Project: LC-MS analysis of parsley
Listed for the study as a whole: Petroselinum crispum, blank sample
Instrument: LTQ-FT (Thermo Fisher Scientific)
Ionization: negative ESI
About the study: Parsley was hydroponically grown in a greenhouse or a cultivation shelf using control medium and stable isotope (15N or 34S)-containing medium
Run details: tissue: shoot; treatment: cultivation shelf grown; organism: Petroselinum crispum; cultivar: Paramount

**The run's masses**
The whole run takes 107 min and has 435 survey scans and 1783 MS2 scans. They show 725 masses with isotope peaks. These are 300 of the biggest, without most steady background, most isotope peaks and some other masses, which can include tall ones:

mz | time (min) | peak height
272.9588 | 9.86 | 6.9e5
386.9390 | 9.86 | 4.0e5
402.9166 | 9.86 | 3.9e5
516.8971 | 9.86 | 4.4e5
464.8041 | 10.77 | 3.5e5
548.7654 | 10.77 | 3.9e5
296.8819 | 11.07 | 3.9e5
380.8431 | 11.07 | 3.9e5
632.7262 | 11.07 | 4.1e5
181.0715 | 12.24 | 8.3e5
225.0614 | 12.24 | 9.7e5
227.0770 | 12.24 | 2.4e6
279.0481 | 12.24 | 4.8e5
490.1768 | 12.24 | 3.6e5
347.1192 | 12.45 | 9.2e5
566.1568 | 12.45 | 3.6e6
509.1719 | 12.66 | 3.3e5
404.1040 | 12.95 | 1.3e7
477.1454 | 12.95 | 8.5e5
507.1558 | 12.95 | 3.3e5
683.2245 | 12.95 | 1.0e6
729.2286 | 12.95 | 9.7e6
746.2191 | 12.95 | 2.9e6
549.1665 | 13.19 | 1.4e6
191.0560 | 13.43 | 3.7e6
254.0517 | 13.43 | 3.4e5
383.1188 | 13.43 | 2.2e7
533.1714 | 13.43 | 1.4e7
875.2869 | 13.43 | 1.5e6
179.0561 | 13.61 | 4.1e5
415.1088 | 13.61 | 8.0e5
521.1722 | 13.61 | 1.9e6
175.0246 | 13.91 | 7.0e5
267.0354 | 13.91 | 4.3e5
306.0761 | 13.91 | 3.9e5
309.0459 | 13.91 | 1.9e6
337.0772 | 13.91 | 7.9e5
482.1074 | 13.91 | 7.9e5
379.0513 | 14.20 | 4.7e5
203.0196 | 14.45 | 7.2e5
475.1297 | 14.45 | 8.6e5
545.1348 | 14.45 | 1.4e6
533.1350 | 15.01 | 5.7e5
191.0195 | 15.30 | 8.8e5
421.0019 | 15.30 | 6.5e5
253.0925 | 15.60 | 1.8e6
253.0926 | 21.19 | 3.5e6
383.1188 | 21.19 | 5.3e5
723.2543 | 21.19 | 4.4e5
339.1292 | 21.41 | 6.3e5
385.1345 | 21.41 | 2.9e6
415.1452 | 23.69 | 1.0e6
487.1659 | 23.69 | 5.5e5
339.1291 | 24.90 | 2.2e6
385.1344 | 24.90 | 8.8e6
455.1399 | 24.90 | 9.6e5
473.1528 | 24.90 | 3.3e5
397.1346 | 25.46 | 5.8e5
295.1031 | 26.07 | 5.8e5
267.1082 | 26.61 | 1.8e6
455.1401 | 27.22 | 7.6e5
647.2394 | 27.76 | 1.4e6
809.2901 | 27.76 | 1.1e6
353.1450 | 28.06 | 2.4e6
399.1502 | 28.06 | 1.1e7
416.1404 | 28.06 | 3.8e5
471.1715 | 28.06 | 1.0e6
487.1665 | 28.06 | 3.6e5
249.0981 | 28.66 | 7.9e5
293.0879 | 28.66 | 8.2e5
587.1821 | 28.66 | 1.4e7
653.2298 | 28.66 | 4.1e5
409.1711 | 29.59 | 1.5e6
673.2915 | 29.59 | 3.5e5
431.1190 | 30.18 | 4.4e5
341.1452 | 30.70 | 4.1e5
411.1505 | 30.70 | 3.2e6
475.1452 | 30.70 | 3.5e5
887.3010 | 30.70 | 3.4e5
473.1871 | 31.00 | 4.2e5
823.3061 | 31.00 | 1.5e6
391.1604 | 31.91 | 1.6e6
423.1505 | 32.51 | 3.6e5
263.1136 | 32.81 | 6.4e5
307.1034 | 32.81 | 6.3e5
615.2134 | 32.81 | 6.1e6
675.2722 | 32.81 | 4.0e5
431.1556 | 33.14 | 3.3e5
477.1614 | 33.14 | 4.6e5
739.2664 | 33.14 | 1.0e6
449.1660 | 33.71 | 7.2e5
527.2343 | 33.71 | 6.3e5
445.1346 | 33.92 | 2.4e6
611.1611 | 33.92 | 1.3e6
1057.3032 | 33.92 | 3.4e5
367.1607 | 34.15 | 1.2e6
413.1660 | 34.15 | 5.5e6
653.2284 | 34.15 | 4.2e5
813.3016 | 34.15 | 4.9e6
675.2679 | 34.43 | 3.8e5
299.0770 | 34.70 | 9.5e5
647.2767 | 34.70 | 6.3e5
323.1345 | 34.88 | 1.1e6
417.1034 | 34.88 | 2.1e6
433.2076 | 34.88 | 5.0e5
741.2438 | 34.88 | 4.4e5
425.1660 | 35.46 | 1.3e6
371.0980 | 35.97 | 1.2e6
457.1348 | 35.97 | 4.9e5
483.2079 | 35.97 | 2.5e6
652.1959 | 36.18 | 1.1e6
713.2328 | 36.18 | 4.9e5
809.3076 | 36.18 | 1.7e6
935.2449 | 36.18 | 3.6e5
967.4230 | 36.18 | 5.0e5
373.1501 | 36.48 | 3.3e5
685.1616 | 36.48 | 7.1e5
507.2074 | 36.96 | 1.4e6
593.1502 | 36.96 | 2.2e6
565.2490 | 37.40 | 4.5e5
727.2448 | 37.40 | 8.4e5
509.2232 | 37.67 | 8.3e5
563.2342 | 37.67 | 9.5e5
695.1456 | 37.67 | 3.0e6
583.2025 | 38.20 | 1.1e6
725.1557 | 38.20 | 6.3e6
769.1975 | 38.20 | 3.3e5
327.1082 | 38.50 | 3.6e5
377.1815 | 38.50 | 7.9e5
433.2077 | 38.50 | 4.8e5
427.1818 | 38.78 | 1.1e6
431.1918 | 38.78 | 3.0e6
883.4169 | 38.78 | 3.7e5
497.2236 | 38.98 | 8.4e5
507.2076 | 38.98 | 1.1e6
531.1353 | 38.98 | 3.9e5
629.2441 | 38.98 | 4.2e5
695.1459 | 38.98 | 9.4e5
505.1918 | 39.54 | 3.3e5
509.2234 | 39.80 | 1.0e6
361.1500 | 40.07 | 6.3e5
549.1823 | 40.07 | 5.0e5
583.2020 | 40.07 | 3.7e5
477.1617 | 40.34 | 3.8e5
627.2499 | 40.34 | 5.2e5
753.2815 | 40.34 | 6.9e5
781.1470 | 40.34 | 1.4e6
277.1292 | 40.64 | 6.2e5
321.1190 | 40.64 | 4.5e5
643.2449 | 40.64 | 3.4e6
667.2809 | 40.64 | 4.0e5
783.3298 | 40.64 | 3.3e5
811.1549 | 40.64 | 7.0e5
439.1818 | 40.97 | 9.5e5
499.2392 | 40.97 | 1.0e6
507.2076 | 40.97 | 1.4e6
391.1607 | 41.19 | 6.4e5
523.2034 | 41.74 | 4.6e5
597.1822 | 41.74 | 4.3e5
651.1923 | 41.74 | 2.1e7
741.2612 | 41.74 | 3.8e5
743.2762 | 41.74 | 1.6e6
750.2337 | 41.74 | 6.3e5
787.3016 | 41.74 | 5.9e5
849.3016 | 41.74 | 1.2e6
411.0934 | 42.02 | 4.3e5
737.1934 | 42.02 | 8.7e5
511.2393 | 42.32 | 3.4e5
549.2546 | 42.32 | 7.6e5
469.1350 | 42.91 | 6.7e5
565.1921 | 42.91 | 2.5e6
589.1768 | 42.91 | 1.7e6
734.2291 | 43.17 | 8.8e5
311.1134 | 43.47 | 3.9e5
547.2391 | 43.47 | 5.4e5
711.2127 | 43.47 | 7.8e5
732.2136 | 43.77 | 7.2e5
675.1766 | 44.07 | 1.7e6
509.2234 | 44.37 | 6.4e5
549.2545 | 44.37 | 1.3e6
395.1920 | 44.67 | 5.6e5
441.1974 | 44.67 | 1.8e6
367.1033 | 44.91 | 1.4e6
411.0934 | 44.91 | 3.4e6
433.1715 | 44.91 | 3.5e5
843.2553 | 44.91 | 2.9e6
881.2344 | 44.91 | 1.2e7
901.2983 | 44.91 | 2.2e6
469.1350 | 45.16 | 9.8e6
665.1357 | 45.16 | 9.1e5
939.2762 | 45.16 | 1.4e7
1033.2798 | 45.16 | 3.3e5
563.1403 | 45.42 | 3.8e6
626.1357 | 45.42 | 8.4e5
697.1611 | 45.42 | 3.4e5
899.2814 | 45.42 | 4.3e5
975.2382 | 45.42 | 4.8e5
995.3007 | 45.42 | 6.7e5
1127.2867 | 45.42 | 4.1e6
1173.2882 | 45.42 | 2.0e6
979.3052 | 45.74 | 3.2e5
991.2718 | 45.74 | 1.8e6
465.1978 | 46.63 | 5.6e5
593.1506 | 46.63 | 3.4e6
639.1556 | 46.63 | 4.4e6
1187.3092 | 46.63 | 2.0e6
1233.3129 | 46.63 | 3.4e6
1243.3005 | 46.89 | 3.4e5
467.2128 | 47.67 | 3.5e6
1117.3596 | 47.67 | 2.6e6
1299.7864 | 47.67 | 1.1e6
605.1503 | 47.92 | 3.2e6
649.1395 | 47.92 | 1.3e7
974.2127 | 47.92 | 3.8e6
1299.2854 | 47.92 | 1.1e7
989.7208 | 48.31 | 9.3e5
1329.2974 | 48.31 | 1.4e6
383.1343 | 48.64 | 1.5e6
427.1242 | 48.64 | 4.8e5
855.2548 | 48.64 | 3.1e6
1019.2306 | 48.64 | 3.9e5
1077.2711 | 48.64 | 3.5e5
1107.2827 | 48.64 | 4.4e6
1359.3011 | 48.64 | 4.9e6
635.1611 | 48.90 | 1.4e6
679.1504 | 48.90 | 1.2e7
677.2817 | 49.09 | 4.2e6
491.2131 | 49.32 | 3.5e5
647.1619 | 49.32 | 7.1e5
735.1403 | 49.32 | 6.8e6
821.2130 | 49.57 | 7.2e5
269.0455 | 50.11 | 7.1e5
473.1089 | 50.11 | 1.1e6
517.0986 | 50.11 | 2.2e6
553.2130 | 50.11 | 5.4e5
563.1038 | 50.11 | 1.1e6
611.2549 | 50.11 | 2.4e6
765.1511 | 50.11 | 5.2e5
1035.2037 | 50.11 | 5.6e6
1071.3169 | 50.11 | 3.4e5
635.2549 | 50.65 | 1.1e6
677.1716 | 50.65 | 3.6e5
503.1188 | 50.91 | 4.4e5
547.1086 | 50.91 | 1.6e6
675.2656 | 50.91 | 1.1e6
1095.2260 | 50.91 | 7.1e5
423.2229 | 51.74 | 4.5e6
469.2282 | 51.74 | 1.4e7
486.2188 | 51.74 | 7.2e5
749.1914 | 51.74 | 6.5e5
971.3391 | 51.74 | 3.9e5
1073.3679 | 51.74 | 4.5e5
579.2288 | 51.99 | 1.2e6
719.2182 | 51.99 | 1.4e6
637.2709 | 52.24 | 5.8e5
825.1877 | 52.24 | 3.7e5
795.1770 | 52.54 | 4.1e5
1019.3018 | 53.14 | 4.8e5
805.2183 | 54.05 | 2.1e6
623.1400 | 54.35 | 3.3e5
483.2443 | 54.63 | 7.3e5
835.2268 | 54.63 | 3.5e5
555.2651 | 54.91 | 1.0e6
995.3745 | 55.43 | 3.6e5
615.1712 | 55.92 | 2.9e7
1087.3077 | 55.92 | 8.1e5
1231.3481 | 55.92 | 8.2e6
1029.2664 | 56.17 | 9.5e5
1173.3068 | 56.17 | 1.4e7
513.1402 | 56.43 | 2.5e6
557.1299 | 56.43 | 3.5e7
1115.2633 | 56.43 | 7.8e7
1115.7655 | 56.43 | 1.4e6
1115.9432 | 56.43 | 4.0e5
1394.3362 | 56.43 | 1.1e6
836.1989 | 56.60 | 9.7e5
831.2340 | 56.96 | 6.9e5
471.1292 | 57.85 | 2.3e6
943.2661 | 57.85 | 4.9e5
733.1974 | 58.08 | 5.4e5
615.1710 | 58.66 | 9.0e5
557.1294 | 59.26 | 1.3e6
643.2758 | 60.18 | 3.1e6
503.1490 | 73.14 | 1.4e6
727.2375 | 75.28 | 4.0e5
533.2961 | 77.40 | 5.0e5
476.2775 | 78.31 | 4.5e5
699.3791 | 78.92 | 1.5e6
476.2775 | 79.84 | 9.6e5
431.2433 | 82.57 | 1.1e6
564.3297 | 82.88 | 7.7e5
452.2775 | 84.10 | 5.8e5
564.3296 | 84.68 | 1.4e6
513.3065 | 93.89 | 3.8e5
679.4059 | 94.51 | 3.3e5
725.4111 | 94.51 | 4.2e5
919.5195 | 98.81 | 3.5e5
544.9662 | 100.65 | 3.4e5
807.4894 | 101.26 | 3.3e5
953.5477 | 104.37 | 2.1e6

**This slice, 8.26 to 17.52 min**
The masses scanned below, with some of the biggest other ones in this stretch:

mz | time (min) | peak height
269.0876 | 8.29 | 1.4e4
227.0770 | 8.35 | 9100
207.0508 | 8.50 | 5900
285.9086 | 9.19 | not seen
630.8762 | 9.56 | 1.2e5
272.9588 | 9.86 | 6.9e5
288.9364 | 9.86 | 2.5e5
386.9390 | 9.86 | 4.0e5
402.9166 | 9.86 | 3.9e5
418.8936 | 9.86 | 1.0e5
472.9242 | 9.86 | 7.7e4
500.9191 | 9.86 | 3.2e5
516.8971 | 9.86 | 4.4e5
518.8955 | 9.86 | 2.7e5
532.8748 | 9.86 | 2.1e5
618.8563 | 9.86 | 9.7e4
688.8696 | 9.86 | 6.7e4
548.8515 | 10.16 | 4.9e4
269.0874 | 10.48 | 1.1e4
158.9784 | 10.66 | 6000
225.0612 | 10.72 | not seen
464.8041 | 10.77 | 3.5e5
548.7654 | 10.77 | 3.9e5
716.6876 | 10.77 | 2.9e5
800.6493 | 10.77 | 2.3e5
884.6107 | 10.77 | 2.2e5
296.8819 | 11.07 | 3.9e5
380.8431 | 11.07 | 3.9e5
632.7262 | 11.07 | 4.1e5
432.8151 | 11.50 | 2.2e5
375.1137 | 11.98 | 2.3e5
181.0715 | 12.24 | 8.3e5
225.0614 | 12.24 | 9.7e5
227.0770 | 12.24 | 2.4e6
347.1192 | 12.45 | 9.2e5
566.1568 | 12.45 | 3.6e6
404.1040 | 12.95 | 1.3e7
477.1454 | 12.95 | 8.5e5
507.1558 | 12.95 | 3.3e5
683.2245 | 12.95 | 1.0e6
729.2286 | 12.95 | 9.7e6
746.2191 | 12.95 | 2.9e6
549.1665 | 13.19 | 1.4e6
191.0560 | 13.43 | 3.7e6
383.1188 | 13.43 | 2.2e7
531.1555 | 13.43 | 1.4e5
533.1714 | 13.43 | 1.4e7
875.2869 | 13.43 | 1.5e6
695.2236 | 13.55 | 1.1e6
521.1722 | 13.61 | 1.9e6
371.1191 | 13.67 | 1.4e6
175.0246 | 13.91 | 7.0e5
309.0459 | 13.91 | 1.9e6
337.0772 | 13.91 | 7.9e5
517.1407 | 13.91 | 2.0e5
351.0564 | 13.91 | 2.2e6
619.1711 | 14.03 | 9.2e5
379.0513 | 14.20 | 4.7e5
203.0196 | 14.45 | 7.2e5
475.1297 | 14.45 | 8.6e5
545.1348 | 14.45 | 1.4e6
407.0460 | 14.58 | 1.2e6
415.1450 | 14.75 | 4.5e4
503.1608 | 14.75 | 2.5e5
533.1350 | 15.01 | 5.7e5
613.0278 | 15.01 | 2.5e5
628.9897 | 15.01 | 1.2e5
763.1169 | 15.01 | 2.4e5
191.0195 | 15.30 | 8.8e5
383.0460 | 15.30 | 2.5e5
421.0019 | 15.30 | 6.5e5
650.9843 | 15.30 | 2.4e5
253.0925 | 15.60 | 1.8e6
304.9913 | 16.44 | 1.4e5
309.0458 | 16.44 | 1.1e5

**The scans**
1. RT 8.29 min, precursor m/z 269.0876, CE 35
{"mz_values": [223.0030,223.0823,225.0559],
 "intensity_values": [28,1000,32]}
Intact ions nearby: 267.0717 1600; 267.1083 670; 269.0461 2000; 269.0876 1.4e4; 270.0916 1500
Ion formula C9H17O9-; adduct and structure open.
Assigned peaks: m/z 223.0823 C8H15O7-

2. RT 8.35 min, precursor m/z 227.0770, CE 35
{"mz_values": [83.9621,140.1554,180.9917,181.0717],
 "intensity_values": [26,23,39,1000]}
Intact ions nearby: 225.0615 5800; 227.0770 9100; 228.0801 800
Ion formula C7H15O8-; adduct and structure open.
Assigned peaks: m/z 181.0717 C6H13O6-

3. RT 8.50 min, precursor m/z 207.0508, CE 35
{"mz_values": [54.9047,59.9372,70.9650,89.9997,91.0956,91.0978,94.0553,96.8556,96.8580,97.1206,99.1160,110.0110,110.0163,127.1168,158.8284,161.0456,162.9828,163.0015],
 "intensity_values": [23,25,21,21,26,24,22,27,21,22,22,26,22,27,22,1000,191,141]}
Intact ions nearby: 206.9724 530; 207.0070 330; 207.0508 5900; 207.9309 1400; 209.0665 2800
Ion formula C7H11O7-; adduct and structure open.
Assigned peaks: m/z 161.0456 C6H9O5-

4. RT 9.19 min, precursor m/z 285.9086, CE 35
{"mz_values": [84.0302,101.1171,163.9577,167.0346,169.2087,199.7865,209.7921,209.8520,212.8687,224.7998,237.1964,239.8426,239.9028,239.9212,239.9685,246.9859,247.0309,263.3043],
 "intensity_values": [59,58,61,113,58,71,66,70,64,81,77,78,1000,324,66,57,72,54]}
Likely inorganic or metal-containing ion.

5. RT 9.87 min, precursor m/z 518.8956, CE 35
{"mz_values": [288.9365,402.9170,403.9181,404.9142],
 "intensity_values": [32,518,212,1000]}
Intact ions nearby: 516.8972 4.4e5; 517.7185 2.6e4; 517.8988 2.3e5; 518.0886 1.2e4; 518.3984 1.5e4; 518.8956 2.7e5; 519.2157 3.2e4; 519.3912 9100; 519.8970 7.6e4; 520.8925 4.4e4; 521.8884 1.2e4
Likely inorganic or metal-containing ion.

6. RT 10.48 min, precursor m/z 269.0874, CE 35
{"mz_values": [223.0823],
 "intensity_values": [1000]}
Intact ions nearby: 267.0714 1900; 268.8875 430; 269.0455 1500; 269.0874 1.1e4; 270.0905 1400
Best ion formula, uncertain: C9H17O9-.
Assigned peaks: m/z 223.0823 C8H15O7-

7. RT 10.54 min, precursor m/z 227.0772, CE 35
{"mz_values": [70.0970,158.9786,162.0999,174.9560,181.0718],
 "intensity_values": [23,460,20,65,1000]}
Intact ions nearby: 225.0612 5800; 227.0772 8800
Ion formula C7H15O8-; adduct and structure open.
Assigned peaks: m/z 181.0718 C6H13O6-

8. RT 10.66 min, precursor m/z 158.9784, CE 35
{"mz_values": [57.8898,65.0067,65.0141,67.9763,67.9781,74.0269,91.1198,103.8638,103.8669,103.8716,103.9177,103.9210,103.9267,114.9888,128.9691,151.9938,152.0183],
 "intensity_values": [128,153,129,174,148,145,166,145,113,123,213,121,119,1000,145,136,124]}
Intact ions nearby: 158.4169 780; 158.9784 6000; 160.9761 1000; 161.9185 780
Mass differences fit CH2O to 128.9691, CO2 to 114.9888.

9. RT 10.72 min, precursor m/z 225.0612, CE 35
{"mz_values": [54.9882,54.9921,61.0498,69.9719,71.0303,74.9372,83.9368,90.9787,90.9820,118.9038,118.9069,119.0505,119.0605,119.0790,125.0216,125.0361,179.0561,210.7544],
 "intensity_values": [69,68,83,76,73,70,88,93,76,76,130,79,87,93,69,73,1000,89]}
Best ion formula, uncertain: C7H13O8-.
Assigned peaks: m/z 179.0561 C6H11O6-

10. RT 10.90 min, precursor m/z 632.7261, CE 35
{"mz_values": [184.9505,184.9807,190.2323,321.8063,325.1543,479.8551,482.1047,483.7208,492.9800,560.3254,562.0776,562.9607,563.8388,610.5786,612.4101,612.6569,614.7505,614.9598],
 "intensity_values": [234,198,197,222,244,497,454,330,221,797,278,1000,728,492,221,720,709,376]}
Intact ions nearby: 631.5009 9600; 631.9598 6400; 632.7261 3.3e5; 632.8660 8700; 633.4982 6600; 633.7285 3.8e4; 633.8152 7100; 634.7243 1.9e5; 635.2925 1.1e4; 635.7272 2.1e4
Likely inorganic or metal-containing ion.

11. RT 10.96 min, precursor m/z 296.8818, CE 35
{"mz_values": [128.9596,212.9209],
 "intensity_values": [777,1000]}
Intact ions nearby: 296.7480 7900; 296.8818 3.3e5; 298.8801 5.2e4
Likely inorganic or metal-containing ion. A better scan would help confirm this.

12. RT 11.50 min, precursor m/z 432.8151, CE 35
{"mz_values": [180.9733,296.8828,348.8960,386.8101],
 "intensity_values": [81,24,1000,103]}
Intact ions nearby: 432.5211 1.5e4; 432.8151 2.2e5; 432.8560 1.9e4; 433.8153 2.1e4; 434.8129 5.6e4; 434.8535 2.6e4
Likely inorganic or metal-containing ion.

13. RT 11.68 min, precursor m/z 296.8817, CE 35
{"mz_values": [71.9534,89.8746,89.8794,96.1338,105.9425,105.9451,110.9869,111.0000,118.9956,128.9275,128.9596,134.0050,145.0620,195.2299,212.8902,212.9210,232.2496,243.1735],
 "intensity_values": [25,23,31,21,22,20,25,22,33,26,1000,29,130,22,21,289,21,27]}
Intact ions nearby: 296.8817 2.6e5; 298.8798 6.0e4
Likely inorganic or metal-containing ion. A better scan would help confirm this.

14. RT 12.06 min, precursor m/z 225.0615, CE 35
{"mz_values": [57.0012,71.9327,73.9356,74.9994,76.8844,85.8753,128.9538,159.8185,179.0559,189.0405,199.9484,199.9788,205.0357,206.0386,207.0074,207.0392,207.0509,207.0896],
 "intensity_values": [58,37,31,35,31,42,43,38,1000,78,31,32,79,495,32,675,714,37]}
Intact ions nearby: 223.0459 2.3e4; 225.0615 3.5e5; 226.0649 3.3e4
Ion formula C7H13O8-; adduct and structure open.
Assigned peaks: m/z 179.0559 C6H11O6- | m/z 189.0405 C7H9O6- | m/z 207.0509 C7H11O7-

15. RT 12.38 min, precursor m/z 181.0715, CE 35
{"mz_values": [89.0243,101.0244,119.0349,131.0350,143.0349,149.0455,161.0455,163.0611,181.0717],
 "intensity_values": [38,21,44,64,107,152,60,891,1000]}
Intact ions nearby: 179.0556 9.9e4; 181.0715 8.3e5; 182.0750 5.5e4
This mass peaks at the same time as that of scan 7, which has this ion among its fragments, so it may be a piece broken off in the ion source. Going by this scan only: [M-H]- of C6H14O6; probably Mannitol, OCC(O)C(O)C(O)C(O)CO or a near isomer. Class: Organooxygen compounds.
Assigned peaks: m/z 89.0243 C3H5O3- | m/z 119.0349 C4H7O4- | m/z 131.0350 C5H7O4- | m/z 149.0455 C5H9O5- | m/z 163.0611 C6H11O5- | m/z 181.0717 C6H13O6- (precursor)

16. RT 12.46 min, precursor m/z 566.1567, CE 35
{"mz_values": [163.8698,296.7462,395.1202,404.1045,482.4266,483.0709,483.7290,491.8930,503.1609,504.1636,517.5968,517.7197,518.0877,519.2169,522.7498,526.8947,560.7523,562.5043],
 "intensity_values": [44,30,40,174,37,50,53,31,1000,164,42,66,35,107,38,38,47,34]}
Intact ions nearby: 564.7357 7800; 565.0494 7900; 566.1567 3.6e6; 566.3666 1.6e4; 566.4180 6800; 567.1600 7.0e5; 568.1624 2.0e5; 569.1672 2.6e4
Mass differences fit C6H10O5 to 404.1045. Ranked ion formulas (unconfirmed): C31H24N3O8- 0.23.

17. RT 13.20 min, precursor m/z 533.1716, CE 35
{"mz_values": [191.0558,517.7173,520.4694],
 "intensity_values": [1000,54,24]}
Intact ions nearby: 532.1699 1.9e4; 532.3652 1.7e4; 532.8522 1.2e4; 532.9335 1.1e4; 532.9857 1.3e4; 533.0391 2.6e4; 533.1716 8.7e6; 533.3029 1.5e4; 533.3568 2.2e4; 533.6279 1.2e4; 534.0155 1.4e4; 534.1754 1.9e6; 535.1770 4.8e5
Best ion formula, uncertain: C19H33O17-.
Assigned peaks: m/z 191.0558 C7H11O6-

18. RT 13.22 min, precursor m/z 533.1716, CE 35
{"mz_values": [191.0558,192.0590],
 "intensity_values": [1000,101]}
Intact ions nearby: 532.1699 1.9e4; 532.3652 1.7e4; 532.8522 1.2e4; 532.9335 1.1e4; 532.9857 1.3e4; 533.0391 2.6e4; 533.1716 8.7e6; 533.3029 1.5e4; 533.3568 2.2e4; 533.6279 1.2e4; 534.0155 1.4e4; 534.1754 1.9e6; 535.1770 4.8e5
Best ion formula, uncertain: C19H33O17-.
Assigned peaks: m/z 191.0558 C7H11O6-

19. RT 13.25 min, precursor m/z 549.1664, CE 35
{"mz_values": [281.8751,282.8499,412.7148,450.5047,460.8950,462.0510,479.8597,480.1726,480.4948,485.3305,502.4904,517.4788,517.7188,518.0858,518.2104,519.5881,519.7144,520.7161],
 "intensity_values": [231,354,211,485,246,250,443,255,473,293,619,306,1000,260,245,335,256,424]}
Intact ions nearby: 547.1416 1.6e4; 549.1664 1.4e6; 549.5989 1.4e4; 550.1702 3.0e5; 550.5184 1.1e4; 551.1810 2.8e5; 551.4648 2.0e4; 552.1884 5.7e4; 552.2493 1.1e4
Best ion formula, uncertain: C19H33O18-. Much of the strong signal is not assigned to this ion.

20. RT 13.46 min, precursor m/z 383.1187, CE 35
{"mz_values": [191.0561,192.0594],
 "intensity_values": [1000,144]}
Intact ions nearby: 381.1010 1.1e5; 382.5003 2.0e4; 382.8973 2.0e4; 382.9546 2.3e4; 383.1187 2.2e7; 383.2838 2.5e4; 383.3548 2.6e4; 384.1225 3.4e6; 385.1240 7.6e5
Best ion formula, uncertain: C14H23O12-.
Assigned peaks: m/z 191.0561 C7H11O6-

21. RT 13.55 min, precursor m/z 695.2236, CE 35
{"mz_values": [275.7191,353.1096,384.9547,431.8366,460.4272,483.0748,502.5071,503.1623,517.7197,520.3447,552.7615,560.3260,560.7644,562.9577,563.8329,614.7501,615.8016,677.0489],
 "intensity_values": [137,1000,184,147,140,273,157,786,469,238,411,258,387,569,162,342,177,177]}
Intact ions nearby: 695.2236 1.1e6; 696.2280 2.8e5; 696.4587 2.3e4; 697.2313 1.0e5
Best ion formula, uncertain: C25H43O22-. Much of the strong signal is not assigned to this ion.

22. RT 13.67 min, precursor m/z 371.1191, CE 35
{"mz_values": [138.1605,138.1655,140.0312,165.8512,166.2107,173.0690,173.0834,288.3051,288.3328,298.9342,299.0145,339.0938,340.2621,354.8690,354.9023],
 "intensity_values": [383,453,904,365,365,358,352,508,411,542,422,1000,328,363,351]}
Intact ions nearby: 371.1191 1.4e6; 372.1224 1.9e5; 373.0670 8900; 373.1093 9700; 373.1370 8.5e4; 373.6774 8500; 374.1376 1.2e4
Best ion formula, uncertain: C13H23O12-. Much of the strong signal is not assigned to this ion.

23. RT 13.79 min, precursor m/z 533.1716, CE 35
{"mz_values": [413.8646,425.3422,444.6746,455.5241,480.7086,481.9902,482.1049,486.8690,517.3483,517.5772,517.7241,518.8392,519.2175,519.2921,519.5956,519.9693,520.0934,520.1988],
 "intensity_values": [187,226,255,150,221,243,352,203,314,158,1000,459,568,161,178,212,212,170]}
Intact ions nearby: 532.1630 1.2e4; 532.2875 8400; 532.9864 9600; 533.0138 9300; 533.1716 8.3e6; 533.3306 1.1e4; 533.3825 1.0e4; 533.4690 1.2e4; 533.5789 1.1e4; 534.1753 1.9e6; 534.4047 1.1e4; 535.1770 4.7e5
Best ion formula, uncertain: C19H33O17-. Much of the strong signal is not assigned to this ion.

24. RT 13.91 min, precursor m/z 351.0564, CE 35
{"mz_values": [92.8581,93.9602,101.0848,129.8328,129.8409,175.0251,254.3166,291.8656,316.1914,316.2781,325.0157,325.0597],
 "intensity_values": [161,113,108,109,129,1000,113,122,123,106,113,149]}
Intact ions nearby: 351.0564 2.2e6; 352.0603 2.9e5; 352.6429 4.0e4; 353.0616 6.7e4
Best ion formula, uncertain: C12H15O12-. Much of the strong signal is not assigned to this ion.

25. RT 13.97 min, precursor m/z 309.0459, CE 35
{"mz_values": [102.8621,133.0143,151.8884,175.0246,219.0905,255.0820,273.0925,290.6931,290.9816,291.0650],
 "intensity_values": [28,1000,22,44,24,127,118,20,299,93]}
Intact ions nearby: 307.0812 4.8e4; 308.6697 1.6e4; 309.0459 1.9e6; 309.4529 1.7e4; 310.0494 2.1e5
Likely inorganic or metal-containing ion. A better scan would help confirm this.

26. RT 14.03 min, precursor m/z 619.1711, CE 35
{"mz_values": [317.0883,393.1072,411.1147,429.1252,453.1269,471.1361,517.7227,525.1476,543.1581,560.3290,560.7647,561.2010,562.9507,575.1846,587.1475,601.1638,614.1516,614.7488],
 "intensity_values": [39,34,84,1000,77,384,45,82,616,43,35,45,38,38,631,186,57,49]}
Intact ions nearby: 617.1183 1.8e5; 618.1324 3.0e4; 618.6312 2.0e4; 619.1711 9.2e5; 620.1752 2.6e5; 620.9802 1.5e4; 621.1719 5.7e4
Ranked ion formulas (unconfirmed): C22H35O20- 0.85; C35H27N2O9- 0.12. Top candidate: [M-H]- of C22H36O20. If C22H35O20-: assigned product ions: 601.1638 C22H33O19-, 587.1475 C21H31O19-, 543.1581 C20H31O17-, 525.1476 C20H29O16-, 471.1361 C17H27O15-, 453.1269 C17H25O14-, 429.1252 C15H25O14-, 411.1147 C15H23O13-.

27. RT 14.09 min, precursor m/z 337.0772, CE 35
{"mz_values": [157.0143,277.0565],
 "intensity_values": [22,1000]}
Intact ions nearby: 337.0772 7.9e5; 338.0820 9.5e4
Ion formula C12H17O11-; adduct and structure open.
Assigned peaks: m/z 277.0565 C10H13O9-

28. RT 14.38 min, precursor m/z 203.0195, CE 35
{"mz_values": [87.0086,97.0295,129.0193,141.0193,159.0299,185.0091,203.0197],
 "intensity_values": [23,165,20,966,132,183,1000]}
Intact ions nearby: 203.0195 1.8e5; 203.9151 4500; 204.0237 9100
C7H7O7-; most likely C7H8O7 as [M-H]-. No structure assigned.
Assigned peaks: m/z 97.0295 C5H5O2- | m/z 141.0193 C6H5O4- | m/z 159.0299 C6H7O5- | m/z 185.0091 C7H5O6- | m/z 203.0197 C7H7O7- (precursor)

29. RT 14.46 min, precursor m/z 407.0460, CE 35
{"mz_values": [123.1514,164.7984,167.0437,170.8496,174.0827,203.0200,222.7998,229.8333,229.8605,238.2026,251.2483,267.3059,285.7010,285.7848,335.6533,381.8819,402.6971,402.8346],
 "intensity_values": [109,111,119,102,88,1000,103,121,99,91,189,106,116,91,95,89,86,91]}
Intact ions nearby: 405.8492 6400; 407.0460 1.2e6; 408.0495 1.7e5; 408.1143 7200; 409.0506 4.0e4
Possibly a dimer of the ion at 203.0200. Ranked ion formulas (unconfirmed): C14H15O14- 0.46.

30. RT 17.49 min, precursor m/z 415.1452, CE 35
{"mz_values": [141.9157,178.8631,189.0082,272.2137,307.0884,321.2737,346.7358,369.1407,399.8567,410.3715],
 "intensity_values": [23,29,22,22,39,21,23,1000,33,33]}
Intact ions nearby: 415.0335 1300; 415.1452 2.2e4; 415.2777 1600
Mass differences fit CH2O2 to 369.1407. Ranked ion formulas (unconfirmed): C28H19N2O2- 0.26; C20H23N4O4S- 0.09.

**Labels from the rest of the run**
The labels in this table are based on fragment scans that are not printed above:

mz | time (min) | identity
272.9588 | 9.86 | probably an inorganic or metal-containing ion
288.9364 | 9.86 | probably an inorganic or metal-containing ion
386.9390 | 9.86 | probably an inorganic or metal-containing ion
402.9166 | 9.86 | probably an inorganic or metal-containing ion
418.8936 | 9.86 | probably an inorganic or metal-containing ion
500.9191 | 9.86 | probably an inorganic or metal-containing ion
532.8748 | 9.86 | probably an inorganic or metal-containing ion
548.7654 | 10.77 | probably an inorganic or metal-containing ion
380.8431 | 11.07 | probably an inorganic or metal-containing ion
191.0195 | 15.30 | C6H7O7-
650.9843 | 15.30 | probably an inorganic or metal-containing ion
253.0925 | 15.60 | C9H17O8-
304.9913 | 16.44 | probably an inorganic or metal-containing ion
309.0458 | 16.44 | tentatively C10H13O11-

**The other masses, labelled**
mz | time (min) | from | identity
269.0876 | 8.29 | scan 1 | C9H17O9-
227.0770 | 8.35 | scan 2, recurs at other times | C7H15O8- (perhaps background, or a peak's tail)
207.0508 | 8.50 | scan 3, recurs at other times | C7H11O7- (perhaps background, or a peak's tail)
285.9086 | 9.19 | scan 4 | probably an inorganic or metal-containing ion (not in the survey scan, so doubtful)
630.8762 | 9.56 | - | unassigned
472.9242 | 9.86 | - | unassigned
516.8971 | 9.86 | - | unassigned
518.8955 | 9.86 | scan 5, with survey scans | probably an isotope peak of 516.8971
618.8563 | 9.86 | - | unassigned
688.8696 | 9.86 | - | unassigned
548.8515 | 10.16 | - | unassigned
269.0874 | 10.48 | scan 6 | tentatively C9H17O9-
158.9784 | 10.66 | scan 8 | unassigned
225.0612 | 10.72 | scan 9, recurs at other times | tentatively C7H13O8- (not in the survey scan, so doubtful) (perhaps background, or a peak's tail)
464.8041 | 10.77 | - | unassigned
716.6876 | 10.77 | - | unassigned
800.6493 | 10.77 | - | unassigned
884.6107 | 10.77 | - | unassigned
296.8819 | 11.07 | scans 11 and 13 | probably an inorganic or metal-containing ion
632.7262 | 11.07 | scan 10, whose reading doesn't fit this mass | unassigned
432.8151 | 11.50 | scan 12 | probably an inorganic or metal-containing ion
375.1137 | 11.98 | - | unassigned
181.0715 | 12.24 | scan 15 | likely Mannitol or an isomer, C6H14O6 [M-H]-
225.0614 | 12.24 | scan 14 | C7H13O8-
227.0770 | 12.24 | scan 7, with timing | probably [M+HCOO]- of the molecule that gives 181.0715 (likely Mannitol or an isomer)
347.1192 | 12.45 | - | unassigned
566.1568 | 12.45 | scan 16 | unassigned
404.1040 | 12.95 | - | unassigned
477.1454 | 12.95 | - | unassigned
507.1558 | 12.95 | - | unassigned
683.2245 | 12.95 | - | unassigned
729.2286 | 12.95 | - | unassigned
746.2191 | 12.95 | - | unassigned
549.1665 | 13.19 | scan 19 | tentatively C19H33O18- (the spectrum may be mixed)
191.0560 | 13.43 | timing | probably an in-source fragment of the molecule that gives 383.1188 (tentatively C14H23O12-)
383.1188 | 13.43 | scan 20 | tentatively C14H23O12-
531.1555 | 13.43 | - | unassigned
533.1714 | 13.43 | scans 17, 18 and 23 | tentatively C19H33O17-
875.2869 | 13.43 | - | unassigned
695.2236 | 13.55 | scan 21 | tentatively C25H43O22- (the spectrum may be mixed)
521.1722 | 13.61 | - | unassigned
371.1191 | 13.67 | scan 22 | tentatively C13H23O12- (the spectrum may be mixed)
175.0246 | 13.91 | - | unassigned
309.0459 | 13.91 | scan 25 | probably an inorganic or metal-containing ion
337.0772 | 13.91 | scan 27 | C12H17O11-
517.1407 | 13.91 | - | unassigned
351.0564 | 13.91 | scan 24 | tentatively C12H15O12- (the spectrum may be mixed)
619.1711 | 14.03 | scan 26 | unassigned
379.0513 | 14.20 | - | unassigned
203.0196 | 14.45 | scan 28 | probably C7H8O7 [M-H]-
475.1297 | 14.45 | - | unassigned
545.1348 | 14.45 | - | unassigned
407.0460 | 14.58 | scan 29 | unassigned
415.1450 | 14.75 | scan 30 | unassigned
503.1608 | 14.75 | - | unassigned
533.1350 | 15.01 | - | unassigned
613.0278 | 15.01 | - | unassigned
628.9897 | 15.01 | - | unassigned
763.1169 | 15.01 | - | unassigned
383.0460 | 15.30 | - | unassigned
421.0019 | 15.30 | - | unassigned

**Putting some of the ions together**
- At 12.24 min, 2 masses probably come from one molecule, likely Mannitol or an isomer (C6H14O6): 181.0715 [M-H]- and 227.0770 [M+HCOO]-.